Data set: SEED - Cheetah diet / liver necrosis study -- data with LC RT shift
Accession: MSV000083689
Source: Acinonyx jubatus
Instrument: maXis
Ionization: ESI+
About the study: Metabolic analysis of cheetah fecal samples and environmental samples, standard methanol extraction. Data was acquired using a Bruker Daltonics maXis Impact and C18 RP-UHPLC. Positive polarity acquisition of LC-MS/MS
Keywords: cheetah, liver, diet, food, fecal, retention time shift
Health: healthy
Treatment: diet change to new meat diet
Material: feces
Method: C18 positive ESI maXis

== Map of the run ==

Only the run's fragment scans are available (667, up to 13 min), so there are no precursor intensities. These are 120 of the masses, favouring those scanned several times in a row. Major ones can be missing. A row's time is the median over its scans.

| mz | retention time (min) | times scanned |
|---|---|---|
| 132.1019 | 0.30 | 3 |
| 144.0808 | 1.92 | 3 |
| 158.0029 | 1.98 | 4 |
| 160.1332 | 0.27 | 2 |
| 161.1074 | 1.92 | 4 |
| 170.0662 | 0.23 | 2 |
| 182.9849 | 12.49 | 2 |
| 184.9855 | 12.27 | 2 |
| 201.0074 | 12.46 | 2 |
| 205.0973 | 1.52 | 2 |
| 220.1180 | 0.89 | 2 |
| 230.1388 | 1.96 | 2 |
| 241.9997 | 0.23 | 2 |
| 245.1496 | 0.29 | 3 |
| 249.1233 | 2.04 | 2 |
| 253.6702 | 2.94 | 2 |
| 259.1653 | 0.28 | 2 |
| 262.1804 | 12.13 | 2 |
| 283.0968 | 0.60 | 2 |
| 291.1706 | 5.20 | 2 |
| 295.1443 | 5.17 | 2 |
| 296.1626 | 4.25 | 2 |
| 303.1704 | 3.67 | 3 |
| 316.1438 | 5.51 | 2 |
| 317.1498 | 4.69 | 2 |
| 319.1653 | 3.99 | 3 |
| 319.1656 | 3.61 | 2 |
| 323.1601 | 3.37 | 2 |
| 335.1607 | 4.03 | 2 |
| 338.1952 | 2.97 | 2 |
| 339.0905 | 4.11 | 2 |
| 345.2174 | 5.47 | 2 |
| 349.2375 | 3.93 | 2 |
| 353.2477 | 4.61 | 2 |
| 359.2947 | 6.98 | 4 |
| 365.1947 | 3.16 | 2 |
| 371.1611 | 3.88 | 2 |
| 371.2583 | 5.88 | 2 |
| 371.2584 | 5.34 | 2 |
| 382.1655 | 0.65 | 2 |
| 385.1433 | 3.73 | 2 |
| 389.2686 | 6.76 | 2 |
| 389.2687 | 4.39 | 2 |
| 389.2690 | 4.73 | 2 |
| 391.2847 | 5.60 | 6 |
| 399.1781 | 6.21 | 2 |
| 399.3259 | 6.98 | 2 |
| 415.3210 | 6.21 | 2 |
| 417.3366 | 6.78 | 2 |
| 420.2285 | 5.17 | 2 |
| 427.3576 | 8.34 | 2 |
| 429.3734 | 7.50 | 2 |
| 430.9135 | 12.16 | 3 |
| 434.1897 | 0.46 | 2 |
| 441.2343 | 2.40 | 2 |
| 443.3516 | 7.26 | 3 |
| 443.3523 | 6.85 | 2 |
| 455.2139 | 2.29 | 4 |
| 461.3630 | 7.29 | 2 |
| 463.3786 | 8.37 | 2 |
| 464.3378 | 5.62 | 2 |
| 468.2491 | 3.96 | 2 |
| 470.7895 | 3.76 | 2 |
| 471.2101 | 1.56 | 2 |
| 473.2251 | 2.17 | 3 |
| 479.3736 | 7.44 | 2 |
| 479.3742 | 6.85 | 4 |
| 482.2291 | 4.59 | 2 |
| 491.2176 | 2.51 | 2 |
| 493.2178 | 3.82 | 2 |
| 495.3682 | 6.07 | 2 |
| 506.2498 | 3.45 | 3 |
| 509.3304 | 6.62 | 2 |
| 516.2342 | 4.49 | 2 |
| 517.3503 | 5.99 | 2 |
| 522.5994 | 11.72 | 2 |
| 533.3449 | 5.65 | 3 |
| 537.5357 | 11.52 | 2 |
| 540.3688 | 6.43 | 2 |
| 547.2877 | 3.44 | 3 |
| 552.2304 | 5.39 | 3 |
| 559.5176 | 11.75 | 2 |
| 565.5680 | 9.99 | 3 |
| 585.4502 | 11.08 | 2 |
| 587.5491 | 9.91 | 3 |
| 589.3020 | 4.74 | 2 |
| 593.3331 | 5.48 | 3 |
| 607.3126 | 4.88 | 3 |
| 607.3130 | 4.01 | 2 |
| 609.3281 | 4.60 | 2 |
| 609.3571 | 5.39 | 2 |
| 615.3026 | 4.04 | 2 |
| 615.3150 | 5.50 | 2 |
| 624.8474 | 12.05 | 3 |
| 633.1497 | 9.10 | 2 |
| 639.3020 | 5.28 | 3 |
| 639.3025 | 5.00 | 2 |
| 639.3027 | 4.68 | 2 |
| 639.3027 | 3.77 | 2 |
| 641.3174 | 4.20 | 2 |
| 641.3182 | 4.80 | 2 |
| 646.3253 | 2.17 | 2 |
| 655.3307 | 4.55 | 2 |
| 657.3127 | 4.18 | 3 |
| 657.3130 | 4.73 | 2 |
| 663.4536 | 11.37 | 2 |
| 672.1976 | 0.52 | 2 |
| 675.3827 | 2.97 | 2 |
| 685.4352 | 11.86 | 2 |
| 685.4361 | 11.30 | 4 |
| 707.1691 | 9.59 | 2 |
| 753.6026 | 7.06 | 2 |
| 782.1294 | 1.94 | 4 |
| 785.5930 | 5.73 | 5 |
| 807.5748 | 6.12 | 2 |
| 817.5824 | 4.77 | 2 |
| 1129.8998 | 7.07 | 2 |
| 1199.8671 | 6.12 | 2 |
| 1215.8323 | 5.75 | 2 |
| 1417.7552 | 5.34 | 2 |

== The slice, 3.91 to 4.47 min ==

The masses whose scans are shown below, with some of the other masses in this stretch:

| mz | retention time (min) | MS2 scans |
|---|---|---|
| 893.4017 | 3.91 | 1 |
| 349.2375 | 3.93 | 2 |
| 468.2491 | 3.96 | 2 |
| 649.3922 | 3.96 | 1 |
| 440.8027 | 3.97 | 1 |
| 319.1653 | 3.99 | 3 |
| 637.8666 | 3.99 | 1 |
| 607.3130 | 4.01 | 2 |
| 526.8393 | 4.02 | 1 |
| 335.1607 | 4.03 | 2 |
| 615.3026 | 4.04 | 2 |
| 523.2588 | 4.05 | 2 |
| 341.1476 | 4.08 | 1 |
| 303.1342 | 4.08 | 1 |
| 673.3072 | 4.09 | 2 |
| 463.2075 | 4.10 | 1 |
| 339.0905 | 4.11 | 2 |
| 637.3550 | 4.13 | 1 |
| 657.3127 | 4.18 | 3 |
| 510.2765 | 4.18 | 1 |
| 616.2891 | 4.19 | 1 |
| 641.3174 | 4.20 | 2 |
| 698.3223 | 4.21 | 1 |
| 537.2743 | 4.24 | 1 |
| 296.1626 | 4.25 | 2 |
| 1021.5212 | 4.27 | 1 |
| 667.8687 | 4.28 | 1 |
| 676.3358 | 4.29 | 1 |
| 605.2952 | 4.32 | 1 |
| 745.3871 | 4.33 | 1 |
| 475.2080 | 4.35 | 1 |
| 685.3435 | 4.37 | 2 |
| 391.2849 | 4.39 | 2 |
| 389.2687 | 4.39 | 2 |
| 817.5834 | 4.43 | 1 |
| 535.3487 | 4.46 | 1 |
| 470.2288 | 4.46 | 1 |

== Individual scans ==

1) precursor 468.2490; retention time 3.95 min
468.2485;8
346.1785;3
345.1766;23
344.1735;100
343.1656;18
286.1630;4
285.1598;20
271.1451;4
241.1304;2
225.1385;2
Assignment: The ion is C26H34N3O5+. May be an in-source fragment. (p = 0.93).
Assigned peaks:
468.2485 C26H34N3O5+ precursor
344.1735 C19H24N2O4+•
343.1656 C19H23N2O4+
285.1598 C17H21N2O2+

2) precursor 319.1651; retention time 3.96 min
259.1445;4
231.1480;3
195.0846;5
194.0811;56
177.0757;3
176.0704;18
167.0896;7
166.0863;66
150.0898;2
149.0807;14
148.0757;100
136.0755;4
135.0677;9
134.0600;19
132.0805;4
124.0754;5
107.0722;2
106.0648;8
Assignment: Ion C17H23N2O4+, likely [M+H]+ of C17H22N2O4; structure open. (p = 0.88).
Assigned peaks:
259.1445 C15H19N2O2+
194.0811 C10H12NO3+
176.0704 C10H10NO2+
166.0863 C9H12NO2+
148.0757 C9H10NO+
134.0600 C8H8NO+
124.0754 C7H10NO+
106.0648 C7H8N+

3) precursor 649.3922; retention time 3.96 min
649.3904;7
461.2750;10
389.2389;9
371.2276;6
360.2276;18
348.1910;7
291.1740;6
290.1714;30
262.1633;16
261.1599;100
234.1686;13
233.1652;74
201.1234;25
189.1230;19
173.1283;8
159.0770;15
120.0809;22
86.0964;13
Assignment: Ion C32H53N6O8+, likely [M+H]+ of C32H52N6O8; structure open. (p = 0.99). Likely class: Polypeptides.
Assigned peaks:
649.3904 C32H53N6O8+ precursor
461.2750 C24H37N4O5+
389.2389 C17H33N4O6+
360.2276 C20H30N3O3+
348.1910 C18H26N3O4+
290.1714 C12H24N3O5+
261.1599 C15H21N2O2+
233.1652 C14H21N2O+
201.1234 C9H17N2O3+
189.1230 C8H17N2O3+
173.1283 C8H17N2O2+
159.0770 C6H11N2O3+
120.0809 C8H10N+
86.0964 C5H12N+

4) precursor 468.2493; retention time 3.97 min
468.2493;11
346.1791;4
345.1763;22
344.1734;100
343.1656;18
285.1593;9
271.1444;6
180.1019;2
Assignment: The ion is C26H34N3O5+. May be an in-source fragment. (p = 0.91).
Assigned peaks:
468.2493 C26H34N3O5+ precursor
344.1734 C19H24N2O4+•
343.1656 C19H23N2O4+
285.1593 C17H21N2O2+
271.1444 C16H19N2O2+

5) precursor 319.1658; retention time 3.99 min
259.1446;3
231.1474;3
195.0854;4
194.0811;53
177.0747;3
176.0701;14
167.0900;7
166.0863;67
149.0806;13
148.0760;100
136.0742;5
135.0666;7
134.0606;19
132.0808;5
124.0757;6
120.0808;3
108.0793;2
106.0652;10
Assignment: Ion C17H23N2O4+, likely [M+H]+ of C17H22N2O4; structure open. (p = 0.88).
Assigned peaks:
194.0811 C10H12NO3+
176.0701 C10H10NO2+
166.0863 C9H12NO2+
148.0760 C9H10NO+
134.0606 C8H8NO+
132.0808 C9H10N+
124.0757 C7H10NO+
106.0652 C7H8N+

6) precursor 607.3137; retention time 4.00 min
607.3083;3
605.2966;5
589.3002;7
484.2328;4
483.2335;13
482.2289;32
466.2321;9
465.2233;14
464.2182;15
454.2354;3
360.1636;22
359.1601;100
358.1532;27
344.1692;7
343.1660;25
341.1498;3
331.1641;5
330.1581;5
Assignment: Ion C33H43N4O7+, likely [M+H]+ of C33H42N4O7; structure open. (p = 0.92). Likely class: Tetrapyrroles and derivatives.
Assigned peaks:
607.3083 C33H43N4O7+ precursor
482.2289 C26H32N3O6+
464.2182 C26H30N3O5+
359.1601 C19H23N2O5+
358.1532 C19H22N2O5+•
343.1660 C19H23N2O4+

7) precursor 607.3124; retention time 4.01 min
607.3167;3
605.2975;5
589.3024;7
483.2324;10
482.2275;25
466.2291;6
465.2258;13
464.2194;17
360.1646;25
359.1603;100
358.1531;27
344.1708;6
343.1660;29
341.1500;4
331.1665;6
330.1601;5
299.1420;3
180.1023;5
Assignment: Ion C33H43N4O7+, likely [M+H]+ of C33H42N4O7; structure open. (p = 0.92).
Assigned peaks:
607.3167 C33H43N4O7+ precursor
589.3024 C33H41N4O6+
482.2275 C26H32N3O6+
465.2258 C26H31N3O5+•
359.1603 C19H23N2O5+
358.1531 C19H22N2O5+•
343.1660 C19H23N2O4+
330.1601 C21H20N3O+
180.1023 C10H14NO2+

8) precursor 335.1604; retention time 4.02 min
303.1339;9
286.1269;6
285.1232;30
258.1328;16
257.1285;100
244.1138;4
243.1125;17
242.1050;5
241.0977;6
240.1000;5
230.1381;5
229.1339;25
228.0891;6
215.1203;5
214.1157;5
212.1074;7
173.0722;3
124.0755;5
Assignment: Ion C17H23N2O5+, likely [M+H]+ of C17H22N2O5; structure open. (p = 0.95).
Assigned peaks:
303.1339 C16H19N2O4+
285.1232 C16H17N2O3+
257.1285 C15H17N2O2+
243.1125 C14H15N2O2+
241.0977 C14H13N2O2+
229.1339 C14H17N2O+
212.1074 C14H14NO+
124.0755 C7H10NO+

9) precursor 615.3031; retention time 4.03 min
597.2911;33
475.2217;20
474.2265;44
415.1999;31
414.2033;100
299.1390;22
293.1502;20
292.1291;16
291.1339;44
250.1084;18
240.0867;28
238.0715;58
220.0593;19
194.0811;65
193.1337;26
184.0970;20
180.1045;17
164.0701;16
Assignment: Ion C31H43N4O9+, likely [M+H]+ of C31H42N4O9; structure open. (p = 0.81).
Assigned peaks:
597.2911 C31H41N4O8+
475.2217 C28H31N2O5+
474.2265 C29H32NO5+
415.1999 C23H29NO6+•
414.2033 C22H28N3O5+
299.1390 C17H19N2O3+
293.1502 C15H21N2O4+
292.1291 C14H18N3O4+
291.1339 C15H19N2O4+
250.1084 C13H16NO4+
240.0867 C11H14NO5+
238.0715 C11H12NO5+
220.0593 C9H8N4O3+•
194.0811 C10H12NO3+
193.1337 C11H17N2O+
184.0970 C9H14NO3+
164.0701 C9H10NO2+

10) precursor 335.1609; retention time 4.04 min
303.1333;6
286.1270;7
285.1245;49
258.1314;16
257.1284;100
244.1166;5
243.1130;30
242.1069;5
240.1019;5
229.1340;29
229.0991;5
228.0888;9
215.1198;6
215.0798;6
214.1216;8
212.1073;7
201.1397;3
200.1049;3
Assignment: Ion C17H23N2O5+, likely [M+H]+ of C17H22N2O5; structure open. (p = 0.95).
Assigned peaks:
303.1333 C16H19N2O4+
285.1245 C16H17N2O3+
257.1284 C15H17N2O2+
243.1130 C14H15N2O2+
240.1019 C15H14NO2+
229.1340 C14H17N2O+
212.1073 C14H14NO+

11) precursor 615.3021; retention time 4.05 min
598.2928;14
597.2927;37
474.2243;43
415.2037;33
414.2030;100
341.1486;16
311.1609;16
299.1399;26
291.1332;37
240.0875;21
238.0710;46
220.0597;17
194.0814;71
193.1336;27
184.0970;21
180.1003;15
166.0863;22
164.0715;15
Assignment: Ion C31H43N4O9+, likely [M+H]+ of C31H42N4O9; structure open. (p = 0.82).
Assigned peaks:
597.2927 C31H41N4O8+
474.2243 C24H32N3O7+
414.2030 C22H28N3O5+
311.1609 C15H23N2O5+
299.1399 C17H19N2O3+
291.1332 C15H19N2O4+
240.0875 C11H14NO5+
238.0710 C11H12NO5+
220.0597 C11H10NO4+
194.0814 C10H12NO3+
193.1336 C11H17N2O+
184.0970 C9H14NO3+
180.1003 C8H12N4O+•
166.0863 C9H12NO2+
164.0715 C9H10NO2+

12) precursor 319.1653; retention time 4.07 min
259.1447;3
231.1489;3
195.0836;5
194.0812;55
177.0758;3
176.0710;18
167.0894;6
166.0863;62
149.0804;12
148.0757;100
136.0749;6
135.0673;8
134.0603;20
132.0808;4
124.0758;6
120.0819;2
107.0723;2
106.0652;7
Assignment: The ion is C17H23N2O4+. (p = 0.99).
Assigned peaks:
194.0812 C10H12NO3+
176.0710 C10H10NO2+
166.0863 C9H12NO2+
148.0757 C9H10NO+
136.0749 C8H10NO+
134.0603 C8H8NO+
132.0808 C9H10N+
124.0758 C7H10NO+
106.0652 C7H8N+

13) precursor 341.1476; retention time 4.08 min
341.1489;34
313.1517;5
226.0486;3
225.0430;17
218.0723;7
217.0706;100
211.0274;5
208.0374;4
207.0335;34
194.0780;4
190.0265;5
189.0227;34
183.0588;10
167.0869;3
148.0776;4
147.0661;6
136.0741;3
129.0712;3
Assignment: Ion formula probably C17H22N2NaO4+. This ion alone may not settle the call. (p = 0.80).
Assigned peaks:
341.1489 C17H22N2NaO4+ precursor
313.1517 C16H22N2NaO3+
217.0706 C10H12NNaO3+•
194.0780 C8H13NNaO3+
147.0661 C6H11O4+

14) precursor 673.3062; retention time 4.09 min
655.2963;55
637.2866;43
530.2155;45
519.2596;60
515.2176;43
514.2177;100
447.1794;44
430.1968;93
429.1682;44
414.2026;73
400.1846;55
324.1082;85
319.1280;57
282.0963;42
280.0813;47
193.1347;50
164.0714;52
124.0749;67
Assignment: Precursor loses H2O to 655.2963, 2 H2O to 637.2866.

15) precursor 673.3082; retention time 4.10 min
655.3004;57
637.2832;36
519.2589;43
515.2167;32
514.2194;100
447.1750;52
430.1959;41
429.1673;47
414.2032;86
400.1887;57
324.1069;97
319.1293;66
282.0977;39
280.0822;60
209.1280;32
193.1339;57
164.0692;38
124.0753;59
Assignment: Low-mass fragments fit 124.0753 C7H10NO+.

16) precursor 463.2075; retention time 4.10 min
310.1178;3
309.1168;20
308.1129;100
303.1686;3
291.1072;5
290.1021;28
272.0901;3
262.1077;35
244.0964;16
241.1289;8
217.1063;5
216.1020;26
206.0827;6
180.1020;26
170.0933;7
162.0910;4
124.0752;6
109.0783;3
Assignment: Ion formula probably C23H31N2O8+. (p = 0.70).
Assigned peaks:
308.1129 C15H18NO6+
290.1021 C15H16NO5+
262.1077 C14H16NO4+
244.0964 C14H14NO3+
241.1289 C9H21O7+
216.1020 C13H14NO2+
180.1020 C10H14NO2+
162.0910 C10H12NO+
124.0752 C7H10NO+

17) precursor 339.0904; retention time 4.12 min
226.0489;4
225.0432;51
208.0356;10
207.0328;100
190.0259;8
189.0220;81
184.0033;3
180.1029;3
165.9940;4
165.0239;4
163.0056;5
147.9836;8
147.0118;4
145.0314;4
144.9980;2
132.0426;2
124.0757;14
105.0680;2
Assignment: Reads as siloxane background ion. (p = 0.95)

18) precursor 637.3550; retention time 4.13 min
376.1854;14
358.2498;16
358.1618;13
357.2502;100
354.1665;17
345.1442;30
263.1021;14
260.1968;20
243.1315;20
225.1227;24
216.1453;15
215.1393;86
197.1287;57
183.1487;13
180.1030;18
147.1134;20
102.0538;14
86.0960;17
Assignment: Low-mass fragments fit 86.0960 C5H12N+. Often a marker: 86.0960 (leucine or isoleucine immonium); isomers are possible.

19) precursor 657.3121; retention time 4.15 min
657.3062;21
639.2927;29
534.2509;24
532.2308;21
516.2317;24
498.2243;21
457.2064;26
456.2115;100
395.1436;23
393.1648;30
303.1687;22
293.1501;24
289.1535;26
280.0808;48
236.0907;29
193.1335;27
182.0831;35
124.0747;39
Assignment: Ion formula probably C33H45N4O10+. This ion alone may not settle the call. (p = 0.59).
Assigned peaks:
657.3062 C33H45N4O10+ precursor
532.2308 C28H36O10+•
498.2243 C26H32N3O7+
457.2064 C22H33O10+
456.2115 C21H32N2O9+•
393.1648 C19H25N2O7+
293.1501 C15H21N2O4+
280.0808 C13H14NO6+
236.0907 C10H12N4O3+•
193.1335 C11H17N2O+
182.0831 C12H10N2+•
124.0747 C5H8N4+•

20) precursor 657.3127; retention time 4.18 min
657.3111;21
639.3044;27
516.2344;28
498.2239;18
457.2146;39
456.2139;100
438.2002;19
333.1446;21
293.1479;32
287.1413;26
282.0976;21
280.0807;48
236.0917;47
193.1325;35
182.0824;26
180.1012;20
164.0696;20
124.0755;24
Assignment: Ion formula probably C33H45N4O10+. This ion alone may not settle the call. (p = 0.66).
Assigned peaks:
657.3111 C33H45N4O10+ precursor
639.3044 C33H43N4O9+
516.2344 C26H34N3O8+
498.2239 C26H32N3O7+
456.2139 C24H30N3O6+
438.2002 C21H30N2O8+•
333.1446 C17H21N2O5+
287.1413 C19H17N3+•
282.0976 C13H16NO6+
280.0807 C13H14NO6+
236.0917 C12H14NO4+
180.1012 C10H14NO2+
164.0696 C7H8N4O+•
124.0755 C7H10NO+

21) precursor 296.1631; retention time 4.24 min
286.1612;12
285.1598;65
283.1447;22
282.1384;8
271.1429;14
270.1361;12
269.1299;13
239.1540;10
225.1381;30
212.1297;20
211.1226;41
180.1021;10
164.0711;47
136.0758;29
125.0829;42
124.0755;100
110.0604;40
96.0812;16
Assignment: Low-mass fragments fit 136.0758 C8H10NO+, 124.0755 C7H10NO+, 110.0604 C6H8NO+, 96.0812 C6H10N+. Often a marker: 136.0758 (tyrosine immonium); isomers are possible.

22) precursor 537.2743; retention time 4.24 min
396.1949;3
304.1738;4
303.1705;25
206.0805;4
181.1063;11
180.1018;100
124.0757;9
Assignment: Low-mass fragments fit 124.0757 C7H10NO+. Tentative formulas, best first: C26H41N4O6S+, score 0.12.

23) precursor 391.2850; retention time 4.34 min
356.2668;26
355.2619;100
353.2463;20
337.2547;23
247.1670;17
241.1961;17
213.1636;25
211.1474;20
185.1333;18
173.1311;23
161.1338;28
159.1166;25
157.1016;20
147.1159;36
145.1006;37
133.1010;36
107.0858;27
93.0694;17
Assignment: The ion is C24H39O4+. (p = 1.00).
Assigned peaks:
241.1961 C18H25+
213.1636 C16H21+
211.1474 C16H19+
185.1333 C14H17+
159.1166 C12H15+
157.1016 C12H13+
147.1159 C11H15+
145.1006 C11H13+
133.1010 C10H13+
107.0858 C8H11+
93.0694 C7H9+

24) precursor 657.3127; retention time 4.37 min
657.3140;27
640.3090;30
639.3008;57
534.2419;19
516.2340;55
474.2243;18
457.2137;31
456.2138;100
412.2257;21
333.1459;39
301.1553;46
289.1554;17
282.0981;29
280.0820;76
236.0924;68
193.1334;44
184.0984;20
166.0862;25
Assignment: Ion formula probably C33H45N4O10+. This ion alone may not settle the call. (p = 0.62).
Assigned peaks:
657.3140 C33H45N4O10+ precursor
640.3090 C33H44N4O9+•
639.3008 C33H43N4O9+
516.2340 C26H34N3O8+
474.2243 C24H32N3O7+
456.2138 C24H30N3O6+
301.1553 C17H21N2O3+
289.1554 C16H21N2O3+
282.0981 C13H16NO6+
280.0820 C13H14NO6+
236.0924 C12H14NO4+
193.1334 C11H17N2O+
166.0862 C9H12NO2+

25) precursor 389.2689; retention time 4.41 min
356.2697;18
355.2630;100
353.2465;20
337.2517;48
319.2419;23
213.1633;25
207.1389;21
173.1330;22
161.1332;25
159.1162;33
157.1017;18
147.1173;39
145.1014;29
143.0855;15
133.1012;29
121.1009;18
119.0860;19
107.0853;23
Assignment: The ion is C24H37O4+. (p = 0.99).
Assigned peaks:
213.1633 C16H21+
207.1389 C13H19O2+
173.1330 C13H17+
161.1332 C12H17+
159.1162 C12H15+
157.1017 C12H13+
147.1173 C11H15+
145.1014 C11H13+
143.0855 C11H11+
133.1012 C10H13+
121.1009 C9H13+
119.0860 C9H11+
107.0853 C8H11+

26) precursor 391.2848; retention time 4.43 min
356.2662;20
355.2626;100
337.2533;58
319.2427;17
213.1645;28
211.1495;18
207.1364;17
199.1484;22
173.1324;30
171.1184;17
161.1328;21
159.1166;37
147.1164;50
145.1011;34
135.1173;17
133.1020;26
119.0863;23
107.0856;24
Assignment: Ion C24H39O4+, likely [M+H]+ of C24H38O4; structure open. (p = 0.78). Likely class: Steroids and steroid derivatives.
Assigned peaks:
355.2626 C24H35O2+
337.2533 C24H33O+
319.2427 C24H31+
213.1645 C16H21+
199.1484 C15H19+
173.1324 C13H17+
161.1328 C12H17+
159.1166 C12H15+
147.1164 C11H15+
145.1011 C11H13+
135.1173 C10H15+
133.1020 C10H13+
119.0863 C9H11+
107.0856 C8H11+
Chance of each structure:
CC(CCC(=O)O)C1CCC2C3CC(=O)C4CC(O)CCC4(C)C3CCC12C as [M+H]+, p=0.16
3beta,7beta-Dihydroxychol-5-en-24-oic Acid, CC(CCC(=O)O)C1CCC2C3C(O)C=C4CC(O)CCC4(C)C3CCC12C as [M+H]+, p=0.06
Muricholic acid, CC(CCC(=O)O)C1CCC2C3C(O)C(O)C4CC(O)CCC4(C)C3CCC12C as [M+H-H2O]+, p=0.04
12alpha-hydroxy-3-oxo-5beta-cholan-24-oate, CC(CCC(=O)O)C1CCC2C3CCC4CC(=O)CCC4(C)C3CC(O)C12C as [M+H]+, p=0.04
none of these, p=0.70

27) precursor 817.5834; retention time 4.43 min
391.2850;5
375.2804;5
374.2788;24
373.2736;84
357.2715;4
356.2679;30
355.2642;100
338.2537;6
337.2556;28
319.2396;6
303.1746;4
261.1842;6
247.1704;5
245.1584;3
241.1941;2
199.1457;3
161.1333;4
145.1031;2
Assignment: The ion is C48H81O10+. (p = 1.00). Likely class: Steroids and steroid derivatives.
Assigned peaks:
391.2850 C24H39O4+
373.2736 C24H37O3+
355.2642 C24H35O2+
261.1842 C17H25O2+

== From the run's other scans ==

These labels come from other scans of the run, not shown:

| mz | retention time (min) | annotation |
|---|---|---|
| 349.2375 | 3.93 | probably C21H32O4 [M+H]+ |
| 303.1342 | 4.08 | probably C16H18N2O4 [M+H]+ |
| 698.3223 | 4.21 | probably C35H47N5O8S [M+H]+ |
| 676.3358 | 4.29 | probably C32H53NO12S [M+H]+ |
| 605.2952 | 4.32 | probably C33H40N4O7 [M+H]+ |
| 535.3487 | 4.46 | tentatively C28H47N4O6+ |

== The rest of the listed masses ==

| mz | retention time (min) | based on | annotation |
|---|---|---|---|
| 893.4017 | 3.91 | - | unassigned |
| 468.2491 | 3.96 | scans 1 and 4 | probably C26H34N3O5+ |
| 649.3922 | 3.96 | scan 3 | probably C32H52N6O8 [M+H]+ |
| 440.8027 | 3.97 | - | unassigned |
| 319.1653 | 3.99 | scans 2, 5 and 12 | probably C17H22N2O4 [M+H]+ |
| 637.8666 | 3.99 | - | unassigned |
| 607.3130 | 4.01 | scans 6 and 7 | probably C33H42N4O7 [M+H]+ |
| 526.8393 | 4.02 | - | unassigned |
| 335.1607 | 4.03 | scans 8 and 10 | probably C17H22N2O5 [M+H]+ |
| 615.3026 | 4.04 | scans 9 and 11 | probably C31H42N4O9 [M+H]+ |
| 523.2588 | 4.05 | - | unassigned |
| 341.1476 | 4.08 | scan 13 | tentatively C17H22N2NaO4+ |
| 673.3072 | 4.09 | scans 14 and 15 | unassigned |
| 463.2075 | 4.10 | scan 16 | tentatively C23H31N2O8+ |
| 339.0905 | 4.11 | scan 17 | probably a siloxane background ion |
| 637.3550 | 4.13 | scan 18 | unassigned |
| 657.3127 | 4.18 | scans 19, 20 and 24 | tentatively C33H45N4O10+ |
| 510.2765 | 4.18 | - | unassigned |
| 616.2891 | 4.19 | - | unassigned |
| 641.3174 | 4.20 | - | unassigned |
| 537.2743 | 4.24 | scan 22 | unassigned |
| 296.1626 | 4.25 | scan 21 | unassigned |
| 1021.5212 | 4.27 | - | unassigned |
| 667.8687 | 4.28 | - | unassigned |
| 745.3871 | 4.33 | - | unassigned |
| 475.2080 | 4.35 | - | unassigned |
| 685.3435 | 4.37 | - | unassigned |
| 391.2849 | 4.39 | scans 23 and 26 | probably C24H38O4 [M+H]+ |
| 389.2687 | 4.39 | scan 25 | C24H37O4+ |
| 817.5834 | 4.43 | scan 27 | C48H81O10+ |
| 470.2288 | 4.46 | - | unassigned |